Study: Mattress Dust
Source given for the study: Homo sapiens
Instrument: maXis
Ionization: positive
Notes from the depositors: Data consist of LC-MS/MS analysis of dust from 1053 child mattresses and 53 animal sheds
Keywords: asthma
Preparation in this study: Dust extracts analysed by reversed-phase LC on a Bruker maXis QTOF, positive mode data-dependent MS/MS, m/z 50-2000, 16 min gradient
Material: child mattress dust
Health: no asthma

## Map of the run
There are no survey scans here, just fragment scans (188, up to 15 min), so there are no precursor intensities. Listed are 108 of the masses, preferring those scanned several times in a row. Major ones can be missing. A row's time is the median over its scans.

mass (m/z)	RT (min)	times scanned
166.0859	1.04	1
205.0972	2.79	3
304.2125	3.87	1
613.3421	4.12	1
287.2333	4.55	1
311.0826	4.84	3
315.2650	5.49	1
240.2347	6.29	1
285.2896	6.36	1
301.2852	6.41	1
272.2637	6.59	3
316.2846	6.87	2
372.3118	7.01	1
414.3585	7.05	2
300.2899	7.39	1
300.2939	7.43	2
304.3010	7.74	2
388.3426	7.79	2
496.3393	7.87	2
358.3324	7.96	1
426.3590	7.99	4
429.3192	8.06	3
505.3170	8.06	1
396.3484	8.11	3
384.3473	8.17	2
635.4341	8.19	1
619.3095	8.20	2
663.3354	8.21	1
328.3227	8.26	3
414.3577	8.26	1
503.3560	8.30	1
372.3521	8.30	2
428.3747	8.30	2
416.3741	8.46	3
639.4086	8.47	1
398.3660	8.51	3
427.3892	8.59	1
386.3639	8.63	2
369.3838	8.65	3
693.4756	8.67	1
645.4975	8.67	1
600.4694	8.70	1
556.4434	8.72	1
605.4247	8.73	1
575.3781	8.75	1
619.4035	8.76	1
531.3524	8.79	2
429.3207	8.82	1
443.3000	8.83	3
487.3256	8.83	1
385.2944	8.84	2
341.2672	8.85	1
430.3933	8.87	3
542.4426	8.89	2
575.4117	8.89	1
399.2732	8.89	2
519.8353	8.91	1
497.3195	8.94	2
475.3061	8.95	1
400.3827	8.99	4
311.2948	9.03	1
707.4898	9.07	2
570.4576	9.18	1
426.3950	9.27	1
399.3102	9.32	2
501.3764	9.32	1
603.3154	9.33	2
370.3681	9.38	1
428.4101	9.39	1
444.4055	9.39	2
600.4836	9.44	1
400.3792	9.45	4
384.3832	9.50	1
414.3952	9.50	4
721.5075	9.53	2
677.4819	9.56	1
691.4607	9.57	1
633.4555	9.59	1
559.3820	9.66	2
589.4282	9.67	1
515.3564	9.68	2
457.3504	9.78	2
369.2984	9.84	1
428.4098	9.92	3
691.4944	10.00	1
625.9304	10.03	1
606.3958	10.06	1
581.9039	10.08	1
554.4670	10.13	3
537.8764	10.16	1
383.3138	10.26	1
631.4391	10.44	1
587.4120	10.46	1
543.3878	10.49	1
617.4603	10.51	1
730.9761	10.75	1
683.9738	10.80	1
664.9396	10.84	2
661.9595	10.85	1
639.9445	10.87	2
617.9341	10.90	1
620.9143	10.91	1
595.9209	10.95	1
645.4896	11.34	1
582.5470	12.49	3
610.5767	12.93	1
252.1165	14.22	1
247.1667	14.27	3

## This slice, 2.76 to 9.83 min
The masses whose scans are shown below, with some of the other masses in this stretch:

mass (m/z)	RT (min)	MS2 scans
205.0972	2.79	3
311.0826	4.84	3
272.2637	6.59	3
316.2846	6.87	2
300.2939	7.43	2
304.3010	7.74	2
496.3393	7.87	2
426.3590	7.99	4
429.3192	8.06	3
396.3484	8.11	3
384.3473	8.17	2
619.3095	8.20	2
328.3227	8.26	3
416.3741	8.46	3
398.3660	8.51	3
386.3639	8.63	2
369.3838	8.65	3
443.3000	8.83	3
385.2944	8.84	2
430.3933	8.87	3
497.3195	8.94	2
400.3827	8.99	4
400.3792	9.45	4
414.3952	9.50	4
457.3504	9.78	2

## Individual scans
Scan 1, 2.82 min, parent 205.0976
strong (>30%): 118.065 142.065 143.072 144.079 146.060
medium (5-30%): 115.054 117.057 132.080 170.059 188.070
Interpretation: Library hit: Tryptophan; C11H12N2O2; [M+H]+; NC(Cc1c[nH]c2ccccc12)C(=O)O. Compound class: Indoles and derivatives.
Peaks: 115.054 = C9H7+ (C2H6N2O2 lost) | 118.065 = C8H8N+ from *c1c[nH]c2ccccc12 | 132.080 = C9H10N+ from *Cc1c[nH]c2ccccc12 | 142.065 = C10H8N+ (CH5NO2 lost) | 144.079 = C10H10N+ (CH3NO2 lost) | 146.060 = C9H8NO+ (C2H5NO lost) | 170.059 = C11H8NO+ (H2O + NH3 lost) | 188.070 = C11H10NO2+ (NH3 lost)

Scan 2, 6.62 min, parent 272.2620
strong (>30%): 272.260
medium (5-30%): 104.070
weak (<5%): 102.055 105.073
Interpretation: Ion formula C16H34NO2+; adduct and structure open.
Peaks: 102.055 = C4H8NO2+ | 104.070 = C4H10NO2+ | 272.260 = C16H34NO2+ (precursor)

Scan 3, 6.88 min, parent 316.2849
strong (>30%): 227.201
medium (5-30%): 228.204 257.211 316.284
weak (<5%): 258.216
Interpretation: Ion formula C18H38NO3+; adduct and structure open.
Peaks: 227.201 = C14H27O2+ (C4H11NO lost) | 257.211 = C15H29O3+ (C3H9N lost) | 316.284 = C18H38NO3+ (precursor)

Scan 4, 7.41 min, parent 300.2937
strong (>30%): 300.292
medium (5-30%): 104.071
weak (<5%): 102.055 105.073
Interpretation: Ion formula C18H38NO2+; adduct and structure open. Likely class: Carboxylic acids and derivatives.
Peaks: 102.055 = C4H8NO2+ | 104.071 = C4H10NO2+ | 300.292 = C18H38NO2+ (precursor)

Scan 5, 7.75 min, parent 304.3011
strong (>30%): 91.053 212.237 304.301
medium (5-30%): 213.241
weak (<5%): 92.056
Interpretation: [M]+ of C21H38N: Benzododecinium, CCCCCCCCCCCC[N+](C)(C)Cc1ccccc1, or an isomer much like it. Likely class: Benzene and substituted derivatives.
Peaks: 91.053 = C7H7+ | 212.237 = C14H30N+ (C7H8 lost) | 304.301 = C21H38N+ (precursor)

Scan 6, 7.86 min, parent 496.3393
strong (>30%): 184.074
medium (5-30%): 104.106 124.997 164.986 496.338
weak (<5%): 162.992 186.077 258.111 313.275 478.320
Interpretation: Fragments are those of a lysophosphatidylcholine. Mass fits LPC 16:0, C24H50NO7P, as [M+H]+. The spectrum gives chain length, not branching or attachment site.
Peaks: 104.106 = C5H14NO+ | 313.275 = C19H37O3+ | 496.338 = C24H51NO7P+ (precursor)

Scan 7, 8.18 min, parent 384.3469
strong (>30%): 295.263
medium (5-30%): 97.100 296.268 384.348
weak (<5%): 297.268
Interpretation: Ion formula C23H46NO3+; adduct and structure open.
Peaks: 97.100 = C7H13+ | 295.263 = C19H35O2+ (C4H11NO lost) | 384.348 = C23H46NO3+ (precursor)

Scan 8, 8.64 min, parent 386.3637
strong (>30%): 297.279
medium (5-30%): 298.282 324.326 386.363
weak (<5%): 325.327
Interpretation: Ion formula C23H48NO3+; adduct and structure open. Likely class: Fatty Acyls.
Peaks: 297.279 = C19H37O2+ (C4H11NO lost) | 324.326 = C21H42NO+ (C2H6O2 lost) | 386.363 = C23H48NO3+ (precursor)

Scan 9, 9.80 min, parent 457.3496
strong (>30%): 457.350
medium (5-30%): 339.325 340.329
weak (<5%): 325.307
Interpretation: Ion C24H50NaO6+, likely [M+Na]+ of C24H50O6; structure open. Likely class: Organooxygen compounds. This ion alone may not settle the call.
Peaks: 325.307 = C21H41O2+ | 339.325 = C22H43O2+ | 457.350 = C24H50NaO6+ (precursor)

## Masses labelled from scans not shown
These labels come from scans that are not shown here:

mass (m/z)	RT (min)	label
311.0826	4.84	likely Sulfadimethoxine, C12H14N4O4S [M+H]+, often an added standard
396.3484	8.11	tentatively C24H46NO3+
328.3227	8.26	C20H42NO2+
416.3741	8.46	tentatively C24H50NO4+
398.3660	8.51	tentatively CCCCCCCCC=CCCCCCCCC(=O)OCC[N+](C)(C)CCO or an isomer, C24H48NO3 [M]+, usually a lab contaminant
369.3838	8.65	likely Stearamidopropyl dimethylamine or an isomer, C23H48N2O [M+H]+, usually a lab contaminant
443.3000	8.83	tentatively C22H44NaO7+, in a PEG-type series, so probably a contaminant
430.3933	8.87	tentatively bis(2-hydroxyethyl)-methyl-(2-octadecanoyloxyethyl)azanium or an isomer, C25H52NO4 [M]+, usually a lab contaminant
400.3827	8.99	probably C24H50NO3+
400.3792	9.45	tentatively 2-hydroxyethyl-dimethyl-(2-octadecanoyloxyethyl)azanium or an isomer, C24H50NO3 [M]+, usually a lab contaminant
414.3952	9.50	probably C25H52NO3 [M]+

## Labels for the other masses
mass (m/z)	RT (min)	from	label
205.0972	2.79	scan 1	putatively Tryptophan, C11H12N2O2 [M+H]+
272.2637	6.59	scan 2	C16H34NO2+
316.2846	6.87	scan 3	C18H38NO3+
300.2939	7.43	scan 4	C18H38NO2+
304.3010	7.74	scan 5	Benzododecinium or an isomer, C21H38N [M]+, usually a lab contaminant
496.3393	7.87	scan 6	LPC 16:0, C24H50NO7P [M+H]+
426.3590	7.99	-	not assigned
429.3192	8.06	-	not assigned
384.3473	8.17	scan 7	C23H46NO3+
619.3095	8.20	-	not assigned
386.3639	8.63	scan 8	C23H48NO3+
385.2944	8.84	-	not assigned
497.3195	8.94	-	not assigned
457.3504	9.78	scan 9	probably C24H50O6 [M+Na]+